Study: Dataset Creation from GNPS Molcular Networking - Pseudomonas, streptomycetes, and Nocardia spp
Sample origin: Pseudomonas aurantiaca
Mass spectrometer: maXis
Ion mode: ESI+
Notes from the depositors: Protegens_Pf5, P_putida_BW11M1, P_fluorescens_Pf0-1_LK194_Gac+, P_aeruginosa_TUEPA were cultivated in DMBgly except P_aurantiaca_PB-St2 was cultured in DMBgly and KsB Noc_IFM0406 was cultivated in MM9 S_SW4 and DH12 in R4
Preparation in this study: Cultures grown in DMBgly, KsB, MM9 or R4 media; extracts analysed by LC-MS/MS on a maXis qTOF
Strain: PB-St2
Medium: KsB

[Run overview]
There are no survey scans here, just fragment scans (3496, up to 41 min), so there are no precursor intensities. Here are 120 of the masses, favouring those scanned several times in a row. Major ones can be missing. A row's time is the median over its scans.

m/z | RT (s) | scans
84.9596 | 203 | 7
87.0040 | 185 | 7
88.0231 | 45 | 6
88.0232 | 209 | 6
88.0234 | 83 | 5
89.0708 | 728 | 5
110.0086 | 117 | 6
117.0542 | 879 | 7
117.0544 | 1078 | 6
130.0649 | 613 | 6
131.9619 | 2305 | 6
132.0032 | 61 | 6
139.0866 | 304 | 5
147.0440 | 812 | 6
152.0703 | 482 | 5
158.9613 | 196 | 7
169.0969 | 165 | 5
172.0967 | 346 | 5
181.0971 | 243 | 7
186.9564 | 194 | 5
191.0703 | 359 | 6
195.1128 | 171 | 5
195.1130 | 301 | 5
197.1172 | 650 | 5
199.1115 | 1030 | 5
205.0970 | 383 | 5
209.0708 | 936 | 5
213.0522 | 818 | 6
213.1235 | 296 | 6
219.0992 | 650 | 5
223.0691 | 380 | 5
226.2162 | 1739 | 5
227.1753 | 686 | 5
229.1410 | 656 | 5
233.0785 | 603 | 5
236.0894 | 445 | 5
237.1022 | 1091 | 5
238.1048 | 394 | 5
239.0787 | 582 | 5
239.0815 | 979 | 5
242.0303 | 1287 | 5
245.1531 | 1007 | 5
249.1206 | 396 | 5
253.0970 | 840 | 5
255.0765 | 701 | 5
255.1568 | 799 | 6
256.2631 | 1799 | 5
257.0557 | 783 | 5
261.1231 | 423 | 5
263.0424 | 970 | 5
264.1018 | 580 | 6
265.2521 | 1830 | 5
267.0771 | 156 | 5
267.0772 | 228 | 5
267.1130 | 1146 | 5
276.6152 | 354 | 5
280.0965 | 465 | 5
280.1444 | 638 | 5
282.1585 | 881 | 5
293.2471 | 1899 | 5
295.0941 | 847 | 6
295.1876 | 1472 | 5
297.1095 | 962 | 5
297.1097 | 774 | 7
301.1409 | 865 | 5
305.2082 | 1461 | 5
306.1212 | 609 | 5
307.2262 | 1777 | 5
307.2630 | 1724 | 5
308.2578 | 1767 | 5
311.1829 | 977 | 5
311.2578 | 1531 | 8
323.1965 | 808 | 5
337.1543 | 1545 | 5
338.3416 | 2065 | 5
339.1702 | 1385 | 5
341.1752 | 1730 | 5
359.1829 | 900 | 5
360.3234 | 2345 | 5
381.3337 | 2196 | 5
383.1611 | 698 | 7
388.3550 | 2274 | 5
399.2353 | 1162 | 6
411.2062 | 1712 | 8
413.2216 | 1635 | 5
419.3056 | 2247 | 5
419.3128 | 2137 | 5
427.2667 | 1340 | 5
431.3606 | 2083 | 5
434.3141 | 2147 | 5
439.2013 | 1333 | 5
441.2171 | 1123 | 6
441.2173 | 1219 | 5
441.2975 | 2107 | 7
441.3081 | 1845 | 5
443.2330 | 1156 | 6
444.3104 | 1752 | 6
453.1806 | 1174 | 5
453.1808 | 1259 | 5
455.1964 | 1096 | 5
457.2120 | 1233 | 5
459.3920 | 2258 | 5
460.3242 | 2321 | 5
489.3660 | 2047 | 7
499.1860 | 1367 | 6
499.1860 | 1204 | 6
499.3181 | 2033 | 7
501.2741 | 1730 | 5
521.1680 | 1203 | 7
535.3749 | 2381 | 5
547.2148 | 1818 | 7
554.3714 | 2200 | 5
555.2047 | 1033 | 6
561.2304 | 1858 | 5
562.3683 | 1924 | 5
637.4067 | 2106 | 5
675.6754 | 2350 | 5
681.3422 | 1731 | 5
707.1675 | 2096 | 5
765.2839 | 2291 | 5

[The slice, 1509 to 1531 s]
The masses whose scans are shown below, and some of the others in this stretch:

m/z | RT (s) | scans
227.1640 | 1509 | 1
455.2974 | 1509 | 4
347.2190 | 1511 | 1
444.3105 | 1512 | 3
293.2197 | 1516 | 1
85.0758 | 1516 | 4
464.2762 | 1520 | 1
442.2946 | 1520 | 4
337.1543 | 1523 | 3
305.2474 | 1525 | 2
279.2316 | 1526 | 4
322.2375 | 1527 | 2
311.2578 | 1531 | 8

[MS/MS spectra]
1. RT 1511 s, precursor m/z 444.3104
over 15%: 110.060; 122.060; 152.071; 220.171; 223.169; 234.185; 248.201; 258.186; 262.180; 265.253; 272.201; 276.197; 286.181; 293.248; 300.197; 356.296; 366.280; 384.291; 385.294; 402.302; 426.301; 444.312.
Ion formula C27H42NO4+; adduct and structure open.
Peak assignments: 110.060 = C6H8NO+ | 122.060 = C7H8NO+ | 152.071 = C8H10NO2+ | 220.171 = C14H22NO+ | 223.169 = C14H23O2+ | 234.185 = C15H24NO+ | 248.201 = C16H26NO+ | 258.186 = C17H24NO+ | 262.180 = C16H24NO2+ | 265.253 = C18H33O+ | 272.201 = C18H26NO+ | 276.197 = C17H26NO2+ | 286.181 = C18H24NO2+ | 293.248 = C19H33O2+ | 300.197 = C19H26NO2+ | 356.296 = C24H38NO+ | 366.280 = C25H36NO+ | 384.291 = C25H38NO2+ | 402.302 = C25H40NO3+ | 426.301 = C27H40NO3+ | 444.312 = C27H42NO4+ (precursor)

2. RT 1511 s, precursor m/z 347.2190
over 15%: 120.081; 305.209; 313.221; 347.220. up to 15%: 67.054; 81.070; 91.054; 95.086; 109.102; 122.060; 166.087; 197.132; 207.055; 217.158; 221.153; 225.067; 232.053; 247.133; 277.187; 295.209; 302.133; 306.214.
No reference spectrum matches. Formula: undetermined. Precursor loses C2H2O to 305.209. By mass alone: 122.060 C7H8NO+, 120.081 C8H10N+, 95.086 C7H11+, 81.070 C6H9+, 67.054 C5H7+. Often a marker: 120.081 (phenylalanine immonium); isomers are possible.

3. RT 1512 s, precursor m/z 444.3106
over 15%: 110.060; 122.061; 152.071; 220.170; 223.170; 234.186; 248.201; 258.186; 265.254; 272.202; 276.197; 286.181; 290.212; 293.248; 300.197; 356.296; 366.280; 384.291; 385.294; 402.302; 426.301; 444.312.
Ion formula C27H42NO4+; adduct and structure open.
Peak assignments: 110.060 = C6H8NO+ | 122.061 = C7H8NO+ | 152.071 = C8H10NO2+ | 220.170 = C14H22NO+ | 223.170 = C14H23O2+ | 234.186 = C15H24NO+ | 248.201 = C16H26NO+ | 258.186 = C17H24NO+ | 265.254 = C18H33O+ | 272.202 = C18H26NO+ | 276.197 = C17H26NO2+ | 286.181 = C18H24NO2+ | 290.212 = C18H28NO2+ | 293.248 = C19H33O2+ | 300.197 = C19H26NO2+ | 356.296 = C24H38NO+ | 366.280 = C25H36NO+ | 384.291 = C25H38NO2+ | 402.302 = C25H40NO3+ | 426.301 = C27H40NO3+ | 444.312 = C27H42NO4+ (precursor)

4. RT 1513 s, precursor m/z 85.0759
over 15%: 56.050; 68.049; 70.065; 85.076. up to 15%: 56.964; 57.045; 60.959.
Likely formula C4H8N2 ([M+H]+, ion C4H9N2+).
Peak assignments: 56.050 = C3H6N+ | 57.045 = C2H5N2+ | 68.049 = C4H6N+ | 85.076 = C4H9N2+ (precursor)

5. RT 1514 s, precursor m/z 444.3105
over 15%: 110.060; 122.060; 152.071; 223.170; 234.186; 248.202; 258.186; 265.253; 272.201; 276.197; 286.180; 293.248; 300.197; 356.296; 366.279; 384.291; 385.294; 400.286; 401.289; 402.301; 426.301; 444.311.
Ion formula C27H42NO4+; adduct and structure open.
Peak assignments: 110.060 = C6H8NO+ | 122.060 = C7H8NO+ | 152.071 = C8H10NO2+ | 223.170 = C14H23O2+ | 234.186 = C15H24NO+ | 248.202 = C16H26NO+ | 258.186 = C17H24NO+ | 265.253 = C18H33O+ | 272.201 = C18H26NO+ | 276.197 = C17H26NO2+ | 286.180 = C18H24NO2+ | 293.248 = C19H33O2+ | 300.197 = C19H26NO2+ | 356.296 = C24H38NO+ | 366.279 = C25H36NO+ | 384.291 = C25H38NO2+ | 400.286 = C25H38NO3+ | 402.301 = C25H40NO3+ | 426.301 = C27H40NO3+ | 444.311 = C27H42NO4+ (precursor)

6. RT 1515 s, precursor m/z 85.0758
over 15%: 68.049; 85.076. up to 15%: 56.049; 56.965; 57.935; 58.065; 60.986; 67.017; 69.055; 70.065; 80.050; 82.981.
Likely formula C4H8N2 ([M+H]+, ion C4H9N2+).
Peak assignments: 56.049 = C3H6N+ | 58.065 = C3H8N+ | 68.049 = C4H6N+ | 85.076 = C4H9N2+ (precursor)

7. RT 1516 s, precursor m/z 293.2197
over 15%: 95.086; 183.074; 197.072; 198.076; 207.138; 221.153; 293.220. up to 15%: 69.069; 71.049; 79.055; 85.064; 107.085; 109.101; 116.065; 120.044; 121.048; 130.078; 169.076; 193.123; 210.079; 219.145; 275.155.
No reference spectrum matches. Formula: undetermined. By mass alone: 109.101 C8H13+, 95.086 C7H11+, 79.055 C6H7+.

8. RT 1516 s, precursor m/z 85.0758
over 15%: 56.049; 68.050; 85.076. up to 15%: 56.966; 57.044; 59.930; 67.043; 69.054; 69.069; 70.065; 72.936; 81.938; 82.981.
Ion formula probably C4H9N2+. The call may need more than this one scan.
Peak assignments: 56.049 = C3H6N+ | 57.044 = C2H5N2+ | 68.050 = C4H6N+ | 85.076 = C4H9N2+ (precursor)

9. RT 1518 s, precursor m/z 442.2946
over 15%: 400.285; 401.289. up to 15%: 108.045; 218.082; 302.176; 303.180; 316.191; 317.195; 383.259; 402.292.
Likely formula C27H39NO4 ([M+H]+, ion C27H40NO4+).
Peak assignments: 302.176 = C18H24NO3+ | 316.191 = C19H26NO3+ | 400.285 = C25H38NO3+

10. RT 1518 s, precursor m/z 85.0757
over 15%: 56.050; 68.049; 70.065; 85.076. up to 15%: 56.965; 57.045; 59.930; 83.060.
Likely formula C4H8N2 ([M+H]+, ion C4H9N2+).
Peak assignments: 56.050 = C3H6N+ | 57.045 = C2H5N2+ | 68.049 = C4H6N+ | 85.076 = C4H9N2+ (precursor)

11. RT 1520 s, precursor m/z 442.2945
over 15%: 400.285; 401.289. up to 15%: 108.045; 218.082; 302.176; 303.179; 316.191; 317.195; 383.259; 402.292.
Likely formula C27H39NO4 ([M+H]+, ion C27H40NO4+).
Peak assignments: 108.045 = C6H6NO+ | 302.176 = C18H24NO3+ | 316.191 = C19H26NO3+ | 400.285 = C25H38NO3+

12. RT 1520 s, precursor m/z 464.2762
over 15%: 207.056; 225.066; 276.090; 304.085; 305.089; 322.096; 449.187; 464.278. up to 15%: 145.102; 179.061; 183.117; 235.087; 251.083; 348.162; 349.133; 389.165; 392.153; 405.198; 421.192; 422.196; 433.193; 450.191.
Comes out with scan 9, and the two masses fit one molecule, C27H39NO4, as [M+H]+ there and [M+Na]+ here. So this ion is probably C27H39NNaO4+.

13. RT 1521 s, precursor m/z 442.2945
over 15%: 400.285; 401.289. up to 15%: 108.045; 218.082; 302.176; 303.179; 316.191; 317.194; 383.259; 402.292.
Likely formula C27H39NO4 ([M+H]+, ion C27H40NO4+).
Peak assignments: 108.045 = C6H6NO+ | 302.176 = C18H24NO3+ | 316.191 = C19H26NO3+ | 400.285 = C25H38NO3+

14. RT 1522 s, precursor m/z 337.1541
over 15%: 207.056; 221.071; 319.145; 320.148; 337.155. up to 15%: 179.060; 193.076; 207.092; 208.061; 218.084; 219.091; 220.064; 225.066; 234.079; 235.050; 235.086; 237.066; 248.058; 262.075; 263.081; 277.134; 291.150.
Likely formula C20H20N2O3 ([M+H]+, ion C20H21N2O3+).
Candidates for C20H20N2O3 [M+H]+, with the chance of each: 11% CCCCCCC(=O)c1cccc2nc3c(C(=O)O)cccc3nc12 (in silico) | 89% not listed
Peak assignments: 179.060 = C12H7N2+ | 193.076 = C13H9N2+ | 207.056 = C13H7N2O+ | 220.064 = C14H8N2O+• | 221.071 = C14H9N2O+ | 234.079 = C15H10N2O+• | 237.066 = C14H9N2O2+ | 263.081 = C16H11N2O2+ | 277.134 = C18H17N2O+ | 291.150 = C19H19N2O+ | 319.145 = C20H19N2O2+ | 337.155 = C20H21N2O3+ (precursor)

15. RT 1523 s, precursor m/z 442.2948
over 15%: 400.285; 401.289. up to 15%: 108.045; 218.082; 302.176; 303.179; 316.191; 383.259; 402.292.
Likely formula C27H39NO4 ([M+H]+, ion C27H40NO4+).
Peak assignments: 108.045 = C6H6NO+ | 302.176 = C18H24NO3+ | 316.191 = C19H26NO3+ | 400.285 = C25H38NO3+

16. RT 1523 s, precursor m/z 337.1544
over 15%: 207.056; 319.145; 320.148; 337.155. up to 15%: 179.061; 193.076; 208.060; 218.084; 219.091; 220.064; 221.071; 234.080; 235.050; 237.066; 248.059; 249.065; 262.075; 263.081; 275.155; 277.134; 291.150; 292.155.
Likely formula C20H20N2O3 ([M+H]+, ion C20H21N2O3+). Class: Diazanaphthalenes.
Candidates for C20H20N2O3 [M+H]+, with the chance of each: 11% CCCCCCC(=O)c1cccc2nc3c(C(=O)O)cccc3nc12 (in silico) | 89% not listed
Peak assignments: 179.061 = C12H7N2+ | 193.076 = C13H9N2+ | 207.056 = C13H7N2O+ | 218.084 = C15H10N2+• | 219.091 = C15H11N2+ | 221.071 = C14H9N2O+ | 234.080 = C15H10N2O+• | 237.066 = C14H9N2O2+ | 263.081 = C16H11N2O2+ | 277.134 = C18H17N2O+ | 291.150 = C19H19N2O+ | 319.145 = C20H19N2O2+ | 337.155 = C20H21N2O3+ (precursor)

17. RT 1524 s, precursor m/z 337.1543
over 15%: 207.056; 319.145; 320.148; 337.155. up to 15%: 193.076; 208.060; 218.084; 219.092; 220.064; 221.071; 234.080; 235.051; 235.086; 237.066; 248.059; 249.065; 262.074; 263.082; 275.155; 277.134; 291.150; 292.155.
Likely formula C20H20N2O3 ([M+H]+, ion C20H21N2O3+).
Candidates for C20H20N2O3 [M+H]+, with the chance of each: 11% CCCCCCC(=O)c1cccc2nc3c(C(=O)O)cccc3nc12 (in silico) | 89% not listed
Peak assignments: 193.076 = C13H9N2+ | 207.056 = C13H7N2O+ | 219.092 = C15H11N2+ | 220.064 = C14H8N2O+• | 221.071 = C14H9N2O+ | 234.080 = C15H10N2O+• | 237.066 = C14H9N2O2+ | 263.082 = C16H11N2O2+ | 277.134 = C18H17N2O+ | 291.150 = C19H19N2O+ | 319.145 = C20H19N2O2+ | 337.155 = C20H21N2O3+ (precursor)

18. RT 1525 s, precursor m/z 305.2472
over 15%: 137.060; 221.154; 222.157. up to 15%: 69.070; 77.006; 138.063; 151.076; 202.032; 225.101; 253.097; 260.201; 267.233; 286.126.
Ion formula C20H33O2+; adduct and structure open.
Peak assignments: 137.060 = C8H9O2+ | 151.076 = C9H11O2+ | 221.154 = C14H21O2+

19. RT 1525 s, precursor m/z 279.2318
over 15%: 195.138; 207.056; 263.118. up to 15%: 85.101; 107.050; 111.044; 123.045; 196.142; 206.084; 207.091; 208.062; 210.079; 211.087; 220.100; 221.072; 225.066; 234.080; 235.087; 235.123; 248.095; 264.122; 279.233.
Likely formula C18H30O2 ([M+H]+, ion C18H31O2+). Some main peaks are unassigned, so the spectrum may be mixed.

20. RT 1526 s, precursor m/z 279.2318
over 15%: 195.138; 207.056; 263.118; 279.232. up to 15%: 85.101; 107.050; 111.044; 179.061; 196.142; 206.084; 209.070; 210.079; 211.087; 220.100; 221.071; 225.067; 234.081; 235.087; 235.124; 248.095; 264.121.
Likely formula C18H30O2 ([M+H]+, ion C18H31O2+). Some main peaks are unassigned, so the spectrum may be mixed.

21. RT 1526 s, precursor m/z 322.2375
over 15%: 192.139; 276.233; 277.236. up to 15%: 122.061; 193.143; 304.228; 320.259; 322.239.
Likely formula C19H31NO3 ([M+H]+, ion C19H32NO3+).
Peak assignments: 122.061 = C7H8NO+ | 192.139 = C12H18NO+ | 276.233 = C18H30NO+ | 322.239 = C19H32NO3+ (precursor)

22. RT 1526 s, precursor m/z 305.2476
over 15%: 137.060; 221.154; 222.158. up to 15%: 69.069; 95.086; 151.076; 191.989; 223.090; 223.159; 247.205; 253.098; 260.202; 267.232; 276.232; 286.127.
Ion formula C20H33O2+; adduct and structure open.
Peak assignments: 137.060 = C8H9O2+ | 221.154 = C14H21O2+

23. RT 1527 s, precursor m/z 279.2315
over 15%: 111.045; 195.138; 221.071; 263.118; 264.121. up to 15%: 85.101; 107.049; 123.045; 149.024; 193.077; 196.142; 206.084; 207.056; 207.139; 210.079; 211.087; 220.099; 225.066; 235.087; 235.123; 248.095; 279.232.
Likely formula C18H30O2 ([M+H]+, ion C18H31O2+). Some main peaks are unassigned, so the spectrum may be mixed.

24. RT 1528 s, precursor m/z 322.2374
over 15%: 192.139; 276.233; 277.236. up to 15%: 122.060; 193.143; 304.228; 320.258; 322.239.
Likely formula C19H31NO3 ([M+H]+, ion C19H32NO3+).
Peak assignments: 122.060 = C7H8NO+ | 192.139 = C12H18NO+ | 276.233 = C18H30NO+ | 322.239 = C19H32NO3+ (precursor)

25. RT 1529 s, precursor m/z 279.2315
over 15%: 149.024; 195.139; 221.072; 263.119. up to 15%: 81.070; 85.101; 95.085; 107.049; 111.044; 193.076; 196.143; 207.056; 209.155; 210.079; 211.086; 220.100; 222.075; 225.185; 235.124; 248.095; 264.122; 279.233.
Likely formula C18H30O2 ([M+H]+, ion C18H31O2+). Some main peaks are unassigned, so the spectrum may be mixed.

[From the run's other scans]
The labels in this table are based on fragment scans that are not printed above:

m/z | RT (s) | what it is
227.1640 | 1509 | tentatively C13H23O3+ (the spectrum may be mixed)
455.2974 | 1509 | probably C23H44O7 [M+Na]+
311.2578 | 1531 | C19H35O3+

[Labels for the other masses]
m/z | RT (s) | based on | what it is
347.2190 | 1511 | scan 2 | not assigned
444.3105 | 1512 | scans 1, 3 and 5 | C27H42NO4+
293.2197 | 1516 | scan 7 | not assigned
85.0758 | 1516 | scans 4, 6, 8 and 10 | probably C4H8N2 [M+H]+
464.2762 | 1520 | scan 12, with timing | probably [M+Na]+ of the molecule that gives 442.2946 (C27H39NO4)
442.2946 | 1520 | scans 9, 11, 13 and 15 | probably C27H39NO4 [M+H]+
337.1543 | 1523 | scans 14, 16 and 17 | probably C20H20N2O3 [M+H]+
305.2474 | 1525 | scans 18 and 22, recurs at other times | C20H33O2+ (perhaps background, or a peak's tail)
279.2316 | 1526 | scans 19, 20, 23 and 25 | probably C18H30O2 [M+H]+ (the spectrum may be mixed)
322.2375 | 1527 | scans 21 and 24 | probably C19H31NO3 [M+H]+

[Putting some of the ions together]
- At 1520 s, 2 masses probably come from one molecule, C27H39NO4: 442.2946 [M+H]+ and 464.2762 [M+Na]+.